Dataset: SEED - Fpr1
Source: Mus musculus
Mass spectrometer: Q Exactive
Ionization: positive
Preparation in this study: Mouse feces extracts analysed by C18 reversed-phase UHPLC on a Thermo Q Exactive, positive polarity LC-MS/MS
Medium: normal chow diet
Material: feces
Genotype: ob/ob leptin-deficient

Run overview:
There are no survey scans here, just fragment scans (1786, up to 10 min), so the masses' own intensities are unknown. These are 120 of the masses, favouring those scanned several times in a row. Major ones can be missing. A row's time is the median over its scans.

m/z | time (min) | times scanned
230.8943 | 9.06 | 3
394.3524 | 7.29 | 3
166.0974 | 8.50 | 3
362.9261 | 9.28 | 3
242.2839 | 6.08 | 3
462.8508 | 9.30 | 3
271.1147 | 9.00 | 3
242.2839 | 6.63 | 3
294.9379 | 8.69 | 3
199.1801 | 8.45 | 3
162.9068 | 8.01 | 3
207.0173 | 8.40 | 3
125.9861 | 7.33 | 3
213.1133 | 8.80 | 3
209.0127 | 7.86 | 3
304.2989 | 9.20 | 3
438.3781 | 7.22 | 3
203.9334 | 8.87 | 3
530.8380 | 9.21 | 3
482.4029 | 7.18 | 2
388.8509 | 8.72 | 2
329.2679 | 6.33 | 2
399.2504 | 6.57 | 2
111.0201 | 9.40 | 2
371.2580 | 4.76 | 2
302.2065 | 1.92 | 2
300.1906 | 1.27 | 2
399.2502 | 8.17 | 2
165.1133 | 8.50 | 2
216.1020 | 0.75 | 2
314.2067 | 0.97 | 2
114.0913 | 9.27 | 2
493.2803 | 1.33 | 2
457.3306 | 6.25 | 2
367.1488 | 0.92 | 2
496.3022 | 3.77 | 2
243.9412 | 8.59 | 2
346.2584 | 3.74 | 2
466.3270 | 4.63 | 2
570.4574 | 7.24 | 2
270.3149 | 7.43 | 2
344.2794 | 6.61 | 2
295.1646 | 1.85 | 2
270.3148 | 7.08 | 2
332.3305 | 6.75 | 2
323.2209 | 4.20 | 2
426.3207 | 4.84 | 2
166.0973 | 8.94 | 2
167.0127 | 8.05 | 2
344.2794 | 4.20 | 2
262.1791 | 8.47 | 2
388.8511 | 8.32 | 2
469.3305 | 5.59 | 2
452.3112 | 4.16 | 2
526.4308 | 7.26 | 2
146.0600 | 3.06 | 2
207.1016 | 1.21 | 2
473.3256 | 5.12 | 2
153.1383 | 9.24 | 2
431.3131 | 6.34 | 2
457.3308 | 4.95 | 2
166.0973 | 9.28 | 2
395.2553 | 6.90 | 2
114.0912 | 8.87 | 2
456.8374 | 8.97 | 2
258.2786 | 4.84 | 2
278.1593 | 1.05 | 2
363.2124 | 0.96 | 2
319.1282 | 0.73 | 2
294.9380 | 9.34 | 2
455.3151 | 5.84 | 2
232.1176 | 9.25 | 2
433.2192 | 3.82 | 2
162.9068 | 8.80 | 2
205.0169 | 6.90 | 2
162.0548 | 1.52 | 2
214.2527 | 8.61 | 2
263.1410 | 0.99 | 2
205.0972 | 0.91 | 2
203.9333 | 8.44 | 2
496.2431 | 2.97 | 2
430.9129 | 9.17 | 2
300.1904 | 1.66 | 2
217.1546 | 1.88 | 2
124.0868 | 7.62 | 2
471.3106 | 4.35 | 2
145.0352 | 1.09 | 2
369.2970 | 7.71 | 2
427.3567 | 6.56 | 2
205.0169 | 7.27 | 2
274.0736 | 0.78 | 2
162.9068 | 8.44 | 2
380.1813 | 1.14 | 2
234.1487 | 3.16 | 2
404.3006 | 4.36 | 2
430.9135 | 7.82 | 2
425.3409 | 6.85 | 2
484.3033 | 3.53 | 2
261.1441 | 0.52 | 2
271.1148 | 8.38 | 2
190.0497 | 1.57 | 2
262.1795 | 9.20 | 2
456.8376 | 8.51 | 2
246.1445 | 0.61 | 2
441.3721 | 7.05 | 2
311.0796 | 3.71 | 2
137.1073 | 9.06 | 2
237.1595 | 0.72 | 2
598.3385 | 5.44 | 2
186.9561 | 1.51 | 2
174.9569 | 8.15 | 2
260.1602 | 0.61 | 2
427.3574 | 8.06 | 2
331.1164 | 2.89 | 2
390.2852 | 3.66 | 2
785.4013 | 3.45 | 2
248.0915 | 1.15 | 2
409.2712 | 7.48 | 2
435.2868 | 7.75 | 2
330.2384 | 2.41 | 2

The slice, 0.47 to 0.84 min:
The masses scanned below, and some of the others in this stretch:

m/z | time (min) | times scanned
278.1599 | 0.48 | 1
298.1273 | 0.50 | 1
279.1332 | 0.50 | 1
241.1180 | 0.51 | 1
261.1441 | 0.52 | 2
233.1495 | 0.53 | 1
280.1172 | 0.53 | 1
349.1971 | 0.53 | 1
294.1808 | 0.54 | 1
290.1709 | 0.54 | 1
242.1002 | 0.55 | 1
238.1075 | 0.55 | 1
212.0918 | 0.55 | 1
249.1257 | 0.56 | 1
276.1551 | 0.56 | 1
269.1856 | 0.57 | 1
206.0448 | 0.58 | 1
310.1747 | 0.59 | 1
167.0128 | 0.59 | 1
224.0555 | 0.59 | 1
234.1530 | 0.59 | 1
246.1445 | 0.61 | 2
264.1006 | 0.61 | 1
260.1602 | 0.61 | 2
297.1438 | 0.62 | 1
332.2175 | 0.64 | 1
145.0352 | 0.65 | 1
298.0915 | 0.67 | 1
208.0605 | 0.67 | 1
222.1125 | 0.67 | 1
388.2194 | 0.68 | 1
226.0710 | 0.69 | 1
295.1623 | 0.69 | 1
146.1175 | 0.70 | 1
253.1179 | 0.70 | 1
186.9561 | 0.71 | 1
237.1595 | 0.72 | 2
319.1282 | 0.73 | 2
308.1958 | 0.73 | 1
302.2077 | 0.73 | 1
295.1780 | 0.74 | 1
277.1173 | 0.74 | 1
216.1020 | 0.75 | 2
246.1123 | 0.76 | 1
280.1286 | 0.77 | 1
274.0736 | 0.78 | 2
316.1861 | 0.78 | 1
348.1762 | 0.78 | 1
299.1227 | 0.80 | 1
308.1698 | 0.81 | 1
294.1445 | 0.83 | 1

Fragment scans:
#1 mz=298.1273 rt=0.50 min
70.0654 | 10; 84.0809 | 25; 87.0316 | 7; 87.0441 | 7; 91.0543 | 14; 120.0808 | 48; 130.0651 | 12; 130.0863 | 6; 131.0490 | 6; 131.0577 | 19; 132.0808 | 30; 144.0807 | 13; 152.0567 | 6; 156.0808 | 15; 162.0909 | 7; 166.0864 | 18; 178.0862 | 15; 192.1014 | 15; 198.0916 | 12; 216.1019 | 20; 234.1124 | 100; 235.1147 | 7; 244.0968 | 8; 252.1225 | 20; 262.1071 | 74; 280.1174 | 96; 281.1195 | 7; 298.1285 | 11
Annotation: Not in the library, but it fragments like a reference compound (O=CC(NC(Cc1ccccc1)C(=O)O)C(O)C(O)C(O)CO) offset by -30.0106 = -CH2O. Ion C14H20NO6+, neutral C14H19NO6. The link is tentative.
Assigned peaks: m/z 87.0441 C4H7O2+; m/z 91.0543 C7H7+; m/z 120.0808 C8H10N+ (C6H10O6 lost); m/z 130.0651 C9H8N+ (C5H12O6 lost); m/z 131.0490 C9H7O+ (C5H13NO5 lost); m/z 132.0808 C9H10N+ (C5H10O6 lost); m/z 144.0807 C10H10N+ (C4H10O6 lost); m/z 156.0808 C11H10N+; m/z 162.0909 C10H12NO+ (C4H8O5 lost); m/z 166.0864 C9H12NO2+ (C5H8O4 lost); m/z 178.0862 C10H12NO2+ (C4H8O4 lost); m/z 192.1014 C11H14NO2+ (C3H6O4 lost); m/z 198.0916 C13H12NO+; m/z 216.1019 C13H14NO2+; m/z 234.1124 C13H16NO3+ (CH2O2 + H2O lost); m/z 244.0968 C14H14NO3+ (3 H2O lost); m/z 252.1225 C13H18NO4+ (CH2O2 lost); m/z 262.1071 C14H16NO4+ (2 H2O lost); m/z 280.1174 C14H18NO5+ (H2O lost); m/z 298.1285 precursor

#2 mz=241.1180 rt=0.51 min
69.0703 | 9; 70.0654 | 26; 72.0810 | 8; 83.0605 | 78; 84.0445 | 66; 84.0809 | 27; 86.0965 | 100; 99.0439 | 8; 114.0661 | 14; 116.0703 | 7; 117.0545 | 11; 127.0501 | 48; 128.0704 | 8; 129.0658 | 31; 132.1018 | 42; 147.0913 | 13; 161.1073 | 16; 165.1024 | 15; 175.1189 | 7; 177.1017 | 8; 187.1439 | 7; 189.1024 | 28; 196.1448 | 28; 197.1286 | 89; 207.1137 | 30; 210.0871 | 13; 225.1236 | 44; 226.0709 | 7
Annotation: Composition C11H17N2O4+; not identified further. This ion alone may not settle the call.
Assigned peaks: m/z 69.0703 C5H9+ (C6H8N2O4 lost); m/z 70.0654 C4H8N+ (C7H9NO4 lost); m/z 72.0810 C4H10N+ (C7H7NO4 lost); m/z 83.0605 C4H7N2+ (C7H10O4 lost); m/z 84.0445 C4H6NO+ (C7H11NO3 lost); m/z 84.0809 C5H10N+ (C6H7NO4 lost); m/z 86.0965 C5H12N+ (C6H5NO4 lost); m/z 99.0439 C5H7O2+ (C6H10N2O2 lost); m/z 116.0703 C5H10NO2+ (C6H7NO2 lost); m/z 117.0545 C5H9O3+ (C6H8N2O lost); m/z 127.0501 C5H7N2O2+ (C6H10O2 lost); m/z 128.0704 C6H10NO2+ (C5H7NO2 lost); m/z 129.0658 C5H9N2O2+ (C6H8O2 lost); m/z 132.1018 C6H14NO2+ (C5H3NO2 lost); m/z 147.0913 C9H11N2+ (C2H6O4 lost); m/z 161.1073 C10H13N2+ (CH4O4 lost); m/z 165.1024 C9H13N2O+ (C2H4O3 lost); m/z 177.1017 C10H13N2O+ (CH2O2 + H2O lost); m/z 197.1286 C10H17N2O2+ (CO2 lost)

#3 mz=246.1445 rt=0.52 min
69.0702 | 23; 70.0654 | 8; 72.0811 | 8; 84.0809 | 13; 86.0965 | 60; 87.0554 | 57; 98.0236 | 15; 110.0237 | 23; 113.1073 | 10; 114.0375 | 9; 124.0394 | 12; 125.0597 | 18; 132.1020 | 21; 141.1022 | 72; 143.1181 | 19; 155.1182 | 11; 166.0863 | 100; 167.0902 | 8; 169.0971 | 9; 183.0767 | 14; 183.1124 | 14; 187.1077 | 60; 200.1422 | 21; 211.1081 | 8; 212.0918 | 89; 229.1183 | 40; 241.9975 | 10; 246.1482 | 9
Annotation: Likely formula C10H19N3O4 ([M+H]+, ion C10H20N3O4+). Likely class: Carboxylic acids and derivatives.
Assigned peaks: m/z 69.0702 C5H9+ (C5H11N3O4 lost); m/z 70.0654 C4H8N+ (C6H12N2O4 lost); m/z 72.0811 C4H10N+ (C6H10N2O4 lost); m/z 84.0809 C5H10N+ (C5H10N2O4 lost); m/z 86.0965 C5H12N+ (C5H8N2O4 lost); m/z 87.0554 C3H7N2O+ (C7H13NO3 lost); m/z 98.0236 C4H4NO2+ (C6H16N2O2 lost); m/z 110.0237 C5H4NO2+; m/z 113.1073 C6H13N2+ (C4H7NO4 lost); m/z 124.0394 C6H6NO2+; m/z 125.0597 C7H9O2+ (C3H11N3O2 lost); m/z 132.1020 C6H14NO2+ (C4H6N2O2 lost); m/z 141.1022 C7H13N2O+ (C3H7NO3 lost); m/z 143.1181 C7H15N2O+ (C3H5NO3 lost); m/z 155.1182 C8H15N2O+ (C2H5NO3 lost); m/z 166.0863 C9H12NO2+; m/z 169.0971 C8H13N2O2+ (C2H7NO2 lost); m/z 183.0767 C8H11N2O3+; m/z 183.1124 C9H15N2O2+ (CH5NO2 lost); m/z 187.1077 C8H15N2O3+ (C2H5NO lost); m/z 211.1081 C10H15N2O3+ (H2O + NH3 lost); m/z 229.1183 C10H17N2O4+ (NH3 lost)
Candidates for C10H19N3O4 [M+H]+, with the chance of each: Asparaginyl-Isoleucine, CCC(C)C(NC(=O)C(N)CC(N)=O)C(=O)O, p=0.18; Asn-Leu, CC(C)CC(NC(=O)C(N)CC(N)=O)C(=O)O, p=0.04; none of these, p=0.78

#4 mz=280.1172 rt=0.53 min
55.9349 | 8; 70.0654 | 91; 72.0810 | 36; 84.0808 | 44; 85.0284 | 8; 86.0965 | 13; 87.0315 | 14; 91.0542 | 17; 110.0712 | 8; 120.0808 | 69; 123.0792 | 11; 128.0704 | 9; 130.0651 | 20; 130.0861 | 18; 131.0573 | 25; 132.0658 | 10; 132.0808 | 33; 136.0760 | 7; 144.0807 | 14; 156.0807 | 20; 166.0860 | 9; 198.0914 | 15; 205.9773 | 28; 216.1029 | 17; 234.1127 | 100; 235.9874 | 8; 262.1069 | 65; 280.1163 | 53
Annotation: Composition C14H18NO5+; not identified further. Likely class: Carboxylic acids and derivatives.
Assigned peaks: m/z 70.0654 C4H8N+; m/z 72.0810 C4H10N+; m/z 84.0808 C5H10N+ (C9H8O5 lost); m/z 85.0284 C4H5O2+ (C10H13NO3 lost); m/z 86.0965 C5H12N+ (C9H6O5 lost); m/z 91.0542 C7H7+ (C7H11NO5 lost); m/z 120.0808 C8H10N+ (C6H8O5 lost); m/z 128.0704 C6H10NO2+ (C8H8O3 lost); m/z 130.0651 C9H8N+ (C5H10O5 lost); m/z 130.0861 C6H12NO2+ (C8H6O3 lost); m/z 132.0658 C5H10NO3+ (C9H8O2 lost); m/z 132.0808 C9H10N+ (C5H8O5 lost); m/z 136.0760 C8H10NO+ (C6H8O4 lost); m/z 144.0807 C10H10N+ (C4H8O5 lost); m/z 156.0807 C11H10N+ (C3H8O5 lost); m/z 166.0860 C9H12NO2+ (C5H6O3 lost); m/z 198.0914 C13H12NO+; m/z 216.1029 C13H14NO2+ (CH2O2 + H2O lost); m/z 234.1127 C13H16NO3+ (CH2O2 lost); m/z 262.1069 C14H16NO4+ (H2O lost); m/z 280.1163 precursor

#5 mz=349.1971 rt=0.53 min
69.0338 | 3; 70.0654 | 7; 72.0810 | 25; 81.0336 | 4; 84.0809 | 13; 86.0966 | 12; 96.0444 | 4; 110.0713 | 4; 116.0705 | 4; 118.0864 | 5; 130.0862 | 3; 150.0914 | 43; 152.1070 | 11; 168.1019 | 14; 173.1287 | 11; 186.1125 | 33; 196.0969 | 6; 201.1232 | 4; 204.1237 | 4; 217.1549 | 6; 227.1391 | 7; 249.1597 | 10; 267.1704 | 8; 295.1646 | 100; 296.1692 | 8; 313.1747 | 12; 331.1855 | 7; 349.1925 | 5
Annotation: Likely formula C15H28N2O7 ([M+H]+, ion C15H29N2O7+). Likely class: Carboxylic acids and derivatives.
Assigned peaks: m/z 70.0654 C4H8N+; m/z 72.0810 C4H10N+; m/z 81.0336 C5H5O+; m/z 84.0809 C5H10N+; m/z 86.0966 C5H12N+; m/z 118.0864 C5H12NO2+; m/z 150.0914 C9H12NO+; m/z 152.1070 C9H14NO+ (C6H15NO6 lost); m/z 168.1019 C9H14NO2+ (C6H15NO5 lost); m/z 173.1287 C8H17N2O2+ (C7H12O5 lost); m/z 186.1125 C9H16NO3+ (C6H13NO4 lost); m/z 217.1549 C10H21N2O3+ (C5H8O4 lost); m/z 227.1391 C11H19N2O3+ (C4H10O4 lost); m/z 249.1597 C14H21N2O2+; m/z 267.1704 C14H23N2O3+; m/z 295.1646 C15H23N2O4+ (3 H2O lost); m/z 313.1747 C15H25N2O5+ (2 H2O lost); m/z 331.1855 C15H27N2O6+ (H2O lost)

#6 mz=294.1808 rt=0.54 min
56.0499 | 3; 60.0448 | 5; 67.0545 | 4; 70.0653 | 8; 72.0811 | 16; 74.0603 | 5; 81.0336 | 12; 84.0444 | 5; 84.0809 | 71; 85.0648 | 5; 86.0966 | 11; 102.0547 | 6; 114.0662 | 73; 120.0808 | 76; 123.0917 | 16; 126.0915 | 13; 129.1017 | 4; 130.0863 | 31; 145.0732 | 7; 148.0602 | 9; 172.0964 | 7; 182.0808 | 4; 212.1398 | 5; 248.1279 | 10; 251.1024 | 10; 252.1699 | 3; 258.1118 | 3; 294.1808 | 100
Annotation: Likely formula C15H23N3O3 ([M+H]+, ion C15H24N3O3+).
Assigned peaks: m/z 56.0499 C3H6N+; m/z 60.0448 C2H6NO+; m/z 67.0545 C5H7+; m/z 70.0653 C4H8N+; m/z 72.0811 C4H10N+; m/z 74.0603 C3H8NO+; m/z 81.0336 C5H5O+; m/z 84.0444 C4H6NO+; m/z 84.0809 C5H10N+; m/z 85.0648 C5H9O+; m/z 86.0966 C5H12N+; m/z 102.0547 C4H8NO2+ (C11H16N2O lost); m/z 114.0662 C4H8N3O+ (C11H16O2 lost); m/z 120.0808 C8H10N+ (C7H14N2O3 lost); m/z 123.0917 C7H11N2+ (C8H13NO3 lost); m/z 126.0915 C7H12NO+ (C8H12N2O2 lost); m/z 129.1017 C6H13N2O+ (C9H11NO2 lost); m/z 130.0863 C6H12NO2+ (C9H12N2O lost); m/z 172.0964 C8H14NO3+ (C7H10N2 lost); m/z 182.0808 C9H12NO3+ (C6H12N2 lost); m/z 212.1398 C10H18N3O2+ (C5H6O lost); m/z 248.1279 C14H18NO3+ (CH6N2 lost); m/z 252.1699 C13H22N3O2+ (C2H2O lost); m/z 294.1808 precursor
Candidates for C15H23N3O3 [M+H]+, with the chance of each: phenylalanyllysine, NCCCCC(NC(=O)C(N)Cc1ccccc1)C(=O)O, p=0.14; Lysylphenylalanine, NCCCCC(N)C(=O)NC(Cc1ccccc1)C(=O)O, p=0.04; none of these, p=0.82

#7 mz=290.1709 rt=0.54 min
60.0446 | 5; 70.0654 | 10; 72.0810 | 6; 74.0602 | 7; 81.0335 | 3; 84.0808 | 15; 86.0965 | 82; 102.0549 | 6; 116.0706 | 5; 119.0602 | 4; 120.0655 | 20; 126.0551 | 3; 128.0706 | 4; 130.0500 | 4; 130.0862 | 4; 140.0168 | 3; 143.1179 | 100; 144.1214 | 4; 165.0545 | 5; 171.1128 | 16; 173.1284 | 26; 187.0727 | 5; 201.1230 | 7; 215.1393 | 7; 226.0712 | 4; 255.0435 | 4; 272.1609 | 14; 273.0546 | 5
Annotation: Likely formula C12H23N3O5 ([M+H]+, ion C12H24N3O5+). Likely class: Carboxylic acids and derivatives.
Assigned peaks: m/z 60.0446 C2H6NO+; m/z 70.0654 C4H8N+; m/z 72.0810 C4H10N+; m/z 74.0602 C3H8NO+; m/z 84.0808 C5H10N+; m/z 86.0965 C5H12N+; m/z 102.0549 C4H8NO2+ (C8H16N2O3 lost); m/z 116.0706 C5H10NO2+ (C7H14N2O3 lost); m/z 120.0655 C4H10NO3+ (C8H14N2O2 lost); m/z 130.0862 C6H12NO2+ (C6H12N2O3 lost); m/z 143.1179 C7H15N2O+ (C5H9NO4 lost); m/z 165.0545 C9H9O3+; m/z 171.1128 C8H15N2O2+ (C4H9NO3 lost); m/z 173.1284 C8H17N2O2+ (C4H7NO3 lost); m/z 201.1230 C9H17N2O3+ (C3H7NO2 lost); m/z 215.1393 C10H19N2O3+ (C2H5NO2 lost); m/z 272.1609 C12H22N3O4+ (H2O lost)
Candidates for C12H23N3O5 [M+H]+, with the chance of each: Leu-Ser-Ala, CC(C)CC(N)C(=O)NC(CO)C(=O)NC(C)C(=O)O, p=0.08; Ser-Leu-Ala, CC(C)CC(NC(=O)C(N)CO)C(=O)NC(C)C(=O)O, p=0.07; Gly-Leu-Thr, CC(C)CC(NC(=O)CN)C(=O)NC(C(=O)O)C(C)O, p=0.06; none of these, p=0.79

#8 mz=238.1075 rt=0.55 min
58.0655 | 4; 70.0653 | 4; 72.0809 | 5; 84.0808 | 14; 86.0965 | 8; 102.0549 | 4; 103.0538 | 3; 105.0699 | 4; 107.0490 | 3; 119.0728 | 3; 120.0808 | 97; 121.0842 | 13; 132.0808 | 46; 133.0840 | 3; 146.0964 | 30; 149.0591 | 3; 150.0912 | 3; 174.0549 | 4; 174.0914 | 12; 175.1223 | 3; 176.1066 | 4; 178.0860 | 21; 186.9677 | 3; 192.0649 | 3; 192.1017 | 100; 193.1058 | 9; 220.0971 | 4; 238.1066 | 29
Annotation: Likely formula C12H15NO4 ([M+H]+, ion C12H16NO4+). Likely class: Carboxylic acids and derivatives.
Assigned peaks: m/z 70.0653 C4H8N+ (C8H8O4 lost); m/z 72.0809 C4H10N+ (C8H6O4 lost); m/z 84.0808 C5H10N+ (C7H6O4 lost); m/z 86.0965 C5H12N+ (C7H4O4 lost); m/z 120.0808 C8H10N+ (C4H6O4 lost); m/z 132.0808 C9H10N+ (C3H6O4 lost); m/z 146.0964 C10H12N+ (C2H4O4 lost); m/z 174.0914 C11H12NO+ (CH2O2 + H2O lost); m/z 178.0860 C10H12NO2+ (C2H4O2 lost); m/z 192.1017 C11H14NO2+ (CH2O2 lost); m/z 238.1066 precursor
Candidates for C12H15NO4 [M+H]+, with the chance of each: 2-[(2-methoxyacetyl)amino]-3-phenylpropanoic acid, COCC(=O)NC(Cc1ccccc1)C(=O)O, p=0.10; 2-(2-carboxyethylamino)-3-phenylpropanoic acid, O=C(O)CCNC(Cc1ccccc1)C(=O)O (in silico), p=0.05; none of these, p=0.85

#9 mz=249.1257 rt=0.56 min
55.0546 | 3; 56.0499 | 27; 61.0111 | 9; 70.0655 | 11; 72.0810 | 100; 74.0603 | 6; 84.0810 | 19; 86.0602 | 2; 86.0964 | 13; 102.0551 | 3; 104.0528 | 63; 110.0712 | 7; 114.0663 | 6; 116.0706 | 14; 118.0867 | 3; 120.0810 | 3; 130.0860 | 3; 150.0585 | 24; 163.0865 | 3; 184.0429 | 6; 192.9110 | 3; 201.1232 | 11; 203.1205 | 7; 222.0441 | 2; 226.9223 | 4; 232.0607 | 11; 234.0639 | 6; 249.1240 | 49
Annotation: Likely formula C10H20N2O3S ([M+H]+, ion C10H21N2O3S+). Likely class: Carboxylic acids and derivatives.
Assigned peaks: m/z 56.0499 C3H6N+ (C7H15NO3S lost); m/z 61.0111 C2H5S+ (C8H16N2O3 lost); m/z 70.0655 C4H8N+ (C6H13NO3S lost); m/z 72.0810 C4H10N+ (C6H11NO3S lost); m/z 74.0603 C3H8NO+ (C7H13NO2S lost); m/z 84.0810 C5H10N+ (C5H11NO3S lost); m/z 86.0964 C5H12N+ (C5H9NO3S lost); m/z 104.0528 C4H10NS+ (C6H11NO3 lost); m/z 116.0706 C5H10NO2+ (C5H11NOS lost); m/z 150.0585 C5H12NO2S+ (C5H9NO lost); m/z 201.1232 C9H17N2O3+ (CH4S lost); m/z 203.1205 C9H19N2OS+ (CH2O2 lost); m/z 249.1240 precursor

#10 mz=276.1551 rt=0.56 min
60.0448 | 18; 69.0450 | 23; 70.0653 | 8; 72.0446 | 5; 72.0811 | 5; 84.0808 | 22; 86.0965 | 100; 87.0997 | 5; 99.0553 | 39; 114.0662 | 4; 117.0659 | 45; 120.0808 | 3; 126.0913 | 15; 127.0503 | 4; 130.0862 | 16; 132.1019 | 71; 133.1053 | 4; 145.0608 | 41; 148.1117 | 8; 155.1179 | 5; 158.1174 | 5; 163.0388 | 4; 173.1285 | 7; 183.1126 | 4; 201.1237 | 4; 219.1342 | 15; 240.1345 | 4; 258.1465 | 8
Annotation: Likely formula C11H21N3O5 ([M+H]+, ion C11H22N3O5+). Likely class: Carboxylic acids and derivatives.
Assigned peaks: m/z 60.0448 C2H6NO+; m/z 69.0450 C3H5N2+; m/z 70.0653 C4H8N+; m/z 72.0446 C3H6NO+; m/z 72.0811 C4H10N+; m/z 84.0808 C5H10N+ (C6H12N2O5 lost); m/z 86.0965 C5H12N+ (C6H10N2O5 lost); m/z 99.0553 C4H7N2O+ (C7H15NO4 lost); m/z 114.0662 C4H8N3O+ (C7H14O4 lost); m/z 117.0659 C4H9N2O2+ (C7H13NO3 lost); m/z 126.0913 C7H12NO+ (C4H10N2O4 lost); m/z 127.0503 C5H7N2O2+ (C6H15NO3 lost); m/z 130.0862 C6H12NO2+ (C5H10N2O3 lost); m/z 132.1019 C6H14NO2+ (C5H8N2O3 lost); m/z 145.0608 C5H9N2O3+ (C6H13NO2 lost); m/z 148.1117 C10H14N+; m/z 155.1179 C8H15N2O+ (C3H7NO4 lost); m/z 158.1174 C8H16NO2+ (C3H6N2O3 lost); m/z 173.1285 C8H17N2O2+ (C3H5NO3 lost); m/z 183.1126 C9H15N2O2+ (C2H7NO3 lost); m/z 219.1342 C9H19N2O4+ (C2H3NO lost); m/z 240.1345 C11H18N3O3+ (2 H2O lost)
Candidates for C11H21N3O5 [M+H]+, with the chance of each: Gly-Ser-Leu, CC(C)CC(NC(=O)C(CO)NC(=O)CN)C(=O)O, p=0.41; Gly-Ser-Ile, CCC(C)C(NC(=O)C(CO)NC(=O)CN)C(=O)O, p=0.06; none of these, p=0.53

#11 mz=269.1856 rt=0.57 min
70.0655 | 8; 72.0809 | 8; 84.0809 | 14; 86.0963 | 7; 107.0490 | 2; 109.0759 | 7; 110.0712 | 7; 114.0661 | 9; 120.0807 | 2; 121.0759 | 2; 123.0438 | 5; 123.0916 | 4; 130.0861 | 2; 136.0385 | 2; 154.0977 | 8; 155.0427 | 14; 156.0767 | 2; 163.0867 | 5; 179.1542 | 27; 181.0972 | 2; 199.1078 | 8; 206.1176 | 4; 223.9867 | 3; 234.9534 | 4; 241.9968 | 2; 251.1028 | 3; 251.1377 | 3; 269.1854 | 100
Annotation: Small ions: 130.0861 C6H12NO2+, 123.0916 C7H11N2+, 123.0438 C7H7O2+, 121.0759 C7H9N2+, 120.0807 C8H10N+, 109.0759 C6H9N2+, 107.0490 C7H7O+, 86.0963 C5H12N+, 84.0809 C5H10N+, 72.0809 C4H10N+, 70.0655 C4H8N+. Commonly read as 86.0963 (leucine or isoleucine immonium), 84.0809 (lysine or pipecolate immonium), 70.0655 (proline immonium), though other structures fit. No formula scored well. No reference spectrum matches.

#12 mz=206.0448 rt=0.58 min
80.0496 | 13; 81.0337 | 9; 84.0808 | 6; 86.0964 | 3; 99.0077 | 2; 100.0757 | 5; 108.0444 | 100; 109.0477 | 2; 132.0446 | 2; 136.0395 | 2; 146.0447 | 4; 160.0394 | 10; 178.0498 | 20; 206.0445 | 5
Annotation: Composition C10H8NO4+; not identified further.
Assigned peaks: m/z 81.0337 C5H5O+ (C5H3NO3 lost); m/z 108.0444 C6H6NO+ (C4H2O3 lost); m/z 160.0394 C9H6NO2+ (CH2O2 lost); m/z 178.0498 C9H8NO3+ (CO lost); m/z 206.0445 precursor

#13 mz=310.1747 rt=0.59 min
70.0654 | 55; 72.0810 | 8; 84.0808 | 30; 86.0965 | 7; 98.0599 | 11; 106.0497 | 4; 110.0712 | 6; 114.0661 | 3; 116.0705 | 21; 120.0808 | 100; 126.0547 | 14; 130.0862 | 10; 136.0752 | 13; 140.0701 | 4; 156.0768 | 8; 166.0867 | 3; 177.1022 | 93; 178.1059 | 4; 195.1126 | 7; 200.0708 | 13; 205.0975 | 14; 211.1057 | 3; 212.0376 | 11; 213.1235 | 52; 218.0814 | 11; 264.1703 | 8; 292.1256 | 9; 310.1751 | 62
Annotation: Tentatively Pro-Pro-Pro, O=C(O)C1CCCN1C(=O)C1CCCN1C(=O)C1CCCN1 or a related isomer (C15H23N3O4, [M+H]+). Likely class: Polypeptides.
Assigned peaks: m/z 70.0654 C4H8N+; m/z 72.0810 C4H10N+; m/z 84.0808 C5H10N+; m/z 86.0965 C5H12N+; m/z 98.0599 C5H8NO+; m/z 110.0712 C5H8N3+; m/z 116.0705 C5H10NO2+ (C10H14N2O2 lost); m/z 120.0808 C8H10N+ (C7H14N2O4 lost); m/z 126.0547 C6H8NO2+ (C9H16N2O2 lost); m/z 130.0862 C6H12NO2+ (C9H12N2O2 lost); m/z 136.0752 C8H10NO+ (C7H14N2O3 lost); m/z 156.0768 C6H10N3O2+ (C9H14O2 lost); m/z 177.1022 C10H13N2O+ (C5H11NO3 lost); m/z 195.1126 C10H15N2O2+ (C5H9NO2 lost); m/z 200.0708 C12H10NO2+; m/z 205.0975 C11H13N2O2+ (C4H11NO2 lost); m/z 213.1235 C10H17N2O3+ (C5H7NO lost); m/z 218.0814 C12H12NO3+; m/z 264.1703 C14H22N3O2+ (CH2O2 lost); m/z 310.1751 precursor

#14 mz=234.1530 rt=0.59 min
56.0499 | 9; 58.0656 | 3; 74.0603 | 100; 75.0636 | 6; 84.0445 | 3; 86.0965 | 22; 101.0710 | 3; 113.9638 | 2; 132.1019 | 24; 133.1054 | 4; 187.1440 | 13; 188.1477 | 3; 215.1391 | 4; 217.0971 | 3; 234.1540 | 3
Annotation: Tentatively Ile-Thr, CCC(C)C(N)C(=O)NC(C(=O)O)C(C)O or a related isomer (C10H20N2O4, [M+H]+). Likely class: Carboxylic acids and derivatives. The selected precursor is its M+1 isotope peak.

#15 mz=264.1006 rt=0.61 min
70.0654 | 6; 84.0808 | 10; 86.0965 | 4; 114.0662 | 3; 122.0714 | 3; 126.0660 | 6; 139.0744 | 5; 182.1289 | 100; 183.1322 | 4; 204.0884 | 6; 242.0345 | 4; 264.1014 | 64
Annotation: Small ions: 126.0660 C5H8N3O+, 84.0808 C5H10N+, 70.0654 C4H8N+. Candidate ion formulas, none certain: C9H18N3O4S+, score 0.36. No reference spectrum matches.

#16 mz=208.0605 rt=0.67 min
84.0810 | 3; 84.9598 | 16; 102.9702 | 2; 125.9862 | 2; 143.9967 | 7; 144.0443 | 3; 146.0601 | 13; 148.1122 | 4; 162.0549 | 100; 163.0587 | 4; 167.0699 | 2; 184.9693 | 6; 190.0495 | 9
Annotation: Likely formula C10H9NO4 ([M+H]+, ion C10H10NO4+).
Assigned peaks: m/z 146.0601 C9H8NO+ (CH2O3 lost); m/z 162.0549 C9H8NO2+ (CH2O2 lost); m/z 190.0495 C10H8NO3+ (H2O lost)

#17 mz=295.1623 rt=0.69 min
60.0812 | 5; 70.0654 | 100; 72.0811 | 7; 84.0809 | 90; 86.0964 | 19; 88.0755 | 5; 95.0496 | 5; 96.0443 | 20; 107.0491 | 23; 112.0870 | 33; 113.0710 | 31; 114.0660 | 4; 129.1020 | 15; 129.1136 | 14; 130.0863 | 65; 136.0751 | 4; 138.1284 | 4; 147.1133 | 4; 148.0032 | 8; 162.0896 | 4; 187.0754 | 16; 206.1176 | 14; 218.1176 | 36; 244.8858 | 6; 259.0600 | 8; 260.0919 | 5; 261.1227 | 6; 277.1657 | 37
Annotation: Small ions: 130.0863 C6H12NO2+, 129.1136 C5H13N4+, 129.1020 C6H13N2O+, 113.0710 C5H9N2O+, 112.0870 C5H10N3+, 96.0443 C5H6NO+, 88.0755 C4H10NO+, 86.0964 C5H12N+, 84.0809 C5H10N+, 72.0811 C4H10N+, 70.0654 C4H8N+. Commonly read as 86.0964 (leucine or isoleucine immonium), 84.0809 (lysine or pipecolate immonium), 70.0654 (proline immonium), though other structures fit. No formula scored well. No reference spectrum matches.

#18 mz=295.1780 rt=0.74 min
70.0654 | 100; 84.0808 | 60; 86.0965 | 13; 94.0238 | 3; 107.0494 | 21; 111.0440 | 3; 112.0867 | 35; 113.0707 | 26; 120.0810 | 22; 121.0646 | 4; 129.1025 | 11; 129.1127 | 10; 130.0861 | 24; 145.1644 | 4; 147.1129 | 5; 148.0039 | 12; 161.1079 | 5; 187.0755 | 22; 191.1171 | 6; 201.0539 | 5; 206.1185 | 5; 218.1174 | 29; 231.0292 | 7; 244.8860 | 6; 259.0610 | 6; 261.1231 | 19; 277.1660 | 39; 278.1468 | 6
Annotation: Small ions: 130.0861 C6H12NO2+, 129.1025 C6H13N2O+, 120.0810 C8H10N+, 113.0707 C5H9N2O+, 112.0867 C5H10N3+, 107.0494 C7H7O+, 86.0965 C5H12N+, 84.0808 C5H10N+, 70.0654 C4H8N+. Commonly read as 120.0810 (phenylalanine immonium), 84.0808 (lysine or pipecolate immonium), 70.0654 (proline immonium), though other structures fit. No formula scored well. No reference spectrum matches.

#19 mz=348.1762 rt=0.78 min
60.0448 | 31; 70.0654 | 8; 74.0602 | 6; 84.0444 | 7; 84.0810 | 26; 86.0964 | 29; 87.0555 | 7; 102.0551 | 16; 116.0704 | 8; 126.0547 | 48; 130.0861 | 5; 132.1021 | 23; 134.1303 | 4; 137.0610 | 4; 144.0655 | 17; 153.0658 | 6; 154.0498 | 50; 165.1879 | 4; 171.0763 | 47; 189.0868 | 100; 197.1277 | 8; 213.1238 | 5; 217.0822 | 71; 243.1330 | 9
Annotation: Likely formula C14H25N3O7 ([M+H]+, ion C14H26N3O7+). Likely class: Carboxylic acids and derivatives.
Assigned peaks: m/z 60.0448 C2H6NO+; m/z 70.0654 C4H8N+; m/z 74.0602 C3H8NO+; m/z 84.0444 C4H6NO+; m/z 84.0810 C5H10N+; m/z 86.0964 C5H12N+; m/z 87.0555 C3H7N2O+; m/z 102.0551 C4H8NO2+; m/z 116.0704 C5H10NO2+; m/z 126.0547 C6H8NO2+; m/z 130.0861 C6H12NO2+; m/z 132.1021 C6H14NO2+; m/z 144.0655 C6H10NO3+; m/z 153.0658 C7H9N2O2+ (C7H17NO5 lost); m/z 154.0498 C7H8NO3+ (C7H18N2O4 lost); m/z 171.0763 C7H11N2O3+ (C7H15NO4 lost); m/z 189.0868 C7H13N2O4+ (C7H13NO3 lost); m/z 197.1277 C10H17N2O2+ (C4H9NO5 lost); m/z 213.1238 C10H17N2O3+ (C4H9NO4 lost); m/z 217.0822 C8H13N2O5+ (C6H13NO2 lost); m/z 243.1330 C11H19N2O4+ (C3H7NO3 lost)
Candidates for C14H25N3O7 [M+H]+, with the chance of each: Ser-Glu-Leu, CC(C)CC(NC(=O)C(CCC(=O)O)NC(=O)C(N)CO)C(=O)O, p=0.24; Ser-Glu-Ile, CCC(C)C(NC(=O)C(CCC(=O)O)NC(=O)C(N)CO)C(=O)O, p=0.07; none of these, p=0.69

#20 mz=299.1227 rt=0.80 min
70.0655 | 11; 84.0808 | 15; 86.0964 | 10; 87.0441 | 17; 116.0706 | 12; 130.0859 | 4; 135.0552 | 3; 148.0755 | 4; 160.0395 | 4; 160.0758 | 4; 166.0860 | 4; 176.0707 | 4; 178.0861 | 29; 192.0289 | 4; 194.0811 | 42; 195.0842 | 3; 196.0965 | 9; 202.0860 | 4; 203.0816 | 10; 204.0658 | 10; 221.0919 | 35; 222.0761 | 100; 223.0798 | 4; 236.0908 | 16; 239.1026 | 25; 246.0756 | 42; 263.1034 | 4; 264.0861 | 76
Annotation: Ion formula probably C13H19N2O6+.
Assigned peaks: m/z 70.0655 C4H8N+; m/z 84.0808 C5H10N+; m/z 86.0964 C5H12N+; m/z 87.0441 C4H7O2+; m/z 116.0706 C5H10NO2+ (C8H9NO4 lost); m/z 130.0859 C6H12NO2+ (C7H7NO4 lost); m/z 160.0395 C9H6NO2+; m/z 160.0758 C10H10NO+ (C3H9NO5 lost); m/z 166.0860 C9H12NO2+ (C4H7NO4 lost); m/z 178.0861 C10H12NO2+ (C3H7NO4 lost); m/z 194.0811 C10H12NO3+ (C3H7NO3 lost); m/z 196.0965 C10H14NO3+ (C3H5NO3 lost); m/z 203.0816 C11H11N2O2+; m/z 204.0658 C11H10NO3+; m/z 221.0919 C11H13N2O3+ (C2H6O3 lost); m/z 222.0761 C11H12NO4+ (C2H7NO2 lost); m/z 236.0908 C12H14NO4+ (CH5NO2 lost); m/z 239.1026 C11H15N2O4+ (C2H4O2 lost); m/z 246.0756 C13H12NO4+ (2 H2O + NH3 lost); m/z 264.0861 C13H14NO5+ (H2O + NH3 lost)
Candidates for C13H15NO6 [M+NH4]+, with the chance of each: O=C(O)CCc1cc(O)c2n(c1=O)C(C(=O)O)CCC2, p=0.16; none of these, p=0.84

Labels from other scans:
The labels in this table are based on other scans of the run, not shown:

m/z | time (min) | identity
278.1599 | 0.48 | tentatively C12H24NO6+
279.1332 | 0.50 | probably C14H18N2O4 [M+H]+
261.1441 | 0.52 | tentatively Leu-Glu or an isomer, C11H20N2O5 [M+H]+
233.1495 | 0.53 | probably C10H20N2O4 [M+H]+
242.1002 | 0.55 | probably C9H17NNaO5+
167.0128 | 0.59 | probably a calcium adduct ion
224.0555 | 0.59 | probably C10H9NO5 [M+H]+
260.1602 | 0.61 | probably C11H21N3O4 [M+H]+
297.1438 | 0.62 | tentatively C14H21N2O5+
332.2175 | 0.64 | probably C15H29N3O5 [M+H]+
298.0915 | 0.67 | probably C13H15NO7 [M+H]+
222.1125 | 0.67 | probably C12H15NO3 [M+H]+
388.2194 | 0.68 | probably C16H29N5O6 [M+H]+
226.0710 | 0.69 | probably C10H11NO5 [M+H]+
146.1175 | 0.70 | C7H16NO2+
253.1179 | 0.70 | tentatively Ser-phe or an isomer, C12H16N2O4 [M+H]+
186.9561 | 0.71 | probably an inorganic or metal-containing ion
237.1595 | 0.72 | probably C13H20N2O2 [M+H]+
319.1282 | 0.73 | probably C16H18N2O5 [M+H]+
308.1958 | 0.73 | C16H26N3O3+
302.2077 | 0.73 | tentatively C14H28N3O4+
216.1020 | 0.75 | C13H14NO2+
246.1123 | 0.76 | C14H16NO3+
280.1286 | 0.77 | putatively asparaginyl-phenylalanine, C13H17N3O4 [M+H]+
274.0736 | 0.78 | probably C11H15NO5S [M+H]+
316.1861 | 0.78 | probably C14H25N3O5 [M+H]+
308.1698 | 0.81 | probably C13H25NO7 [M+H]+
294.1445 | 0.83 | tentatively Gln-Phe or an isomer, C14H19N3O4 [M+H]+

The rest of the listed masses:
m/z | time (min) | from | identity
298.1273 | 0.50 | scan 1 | C14H20NO6+
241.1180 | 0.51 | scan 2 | probably C11H17N2O4+
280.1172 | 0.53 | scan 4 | C14H18NO5+
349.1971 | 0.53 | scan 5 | probably C15H28N2O7 [M+H]+
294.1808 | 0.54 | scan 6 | probably C15H23N3O3 [M+H]+
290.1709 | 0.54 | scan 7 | probably C12H23N3O5 [M+H]+
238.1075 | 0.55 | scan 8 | probably C12H15NO4 [M+H]+
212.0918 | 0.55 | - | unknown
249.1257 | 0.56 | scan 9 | probably C10H20N2O3S [M+H]+
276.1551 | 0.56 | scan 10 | probably C11H21N3O5 [M+H]+
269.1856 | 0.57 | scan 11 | unknown
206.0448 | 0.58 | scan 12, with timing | probably [M+H-H2O]+ of the molecule that gives 224.0555 (C10H9NO5)
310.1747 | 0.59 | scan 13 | tentatively Pro-Pro-Pro or an isomer, C15H23N3O4 [M+H]+
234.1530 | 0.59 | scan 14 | perhaps an isotope peak of C10H21N2O4+
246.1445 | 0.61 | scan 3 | probably C10H19N3O4 [M+H]+
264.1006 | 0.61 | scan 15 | unknown
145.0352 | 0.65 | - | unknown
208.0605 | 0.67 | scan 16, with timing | probably [M+H-H2O]+ of the molecule that gives 226.0710 (C10H11NO5)
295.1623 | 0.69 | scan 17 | unknown
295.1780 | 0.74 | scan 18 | unknown
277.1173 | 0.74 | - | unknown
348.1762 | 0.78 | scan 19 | probably C14H25N3O7 [M+H]+
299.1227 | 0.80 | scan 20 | tentatively C13H19N2O6+

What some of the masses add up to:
- At 0.59 min, 2 masses probably come from one molecule, C10H9NO5: 224.0555 [M+H]+ and 206.0448 [M+H-H2O]+.
- At 0.69 min, 2 masses probably come from one molecule, C10H11NO5: 226.0710 [M+H]+ and 208.0605 [M+H-H2O]+.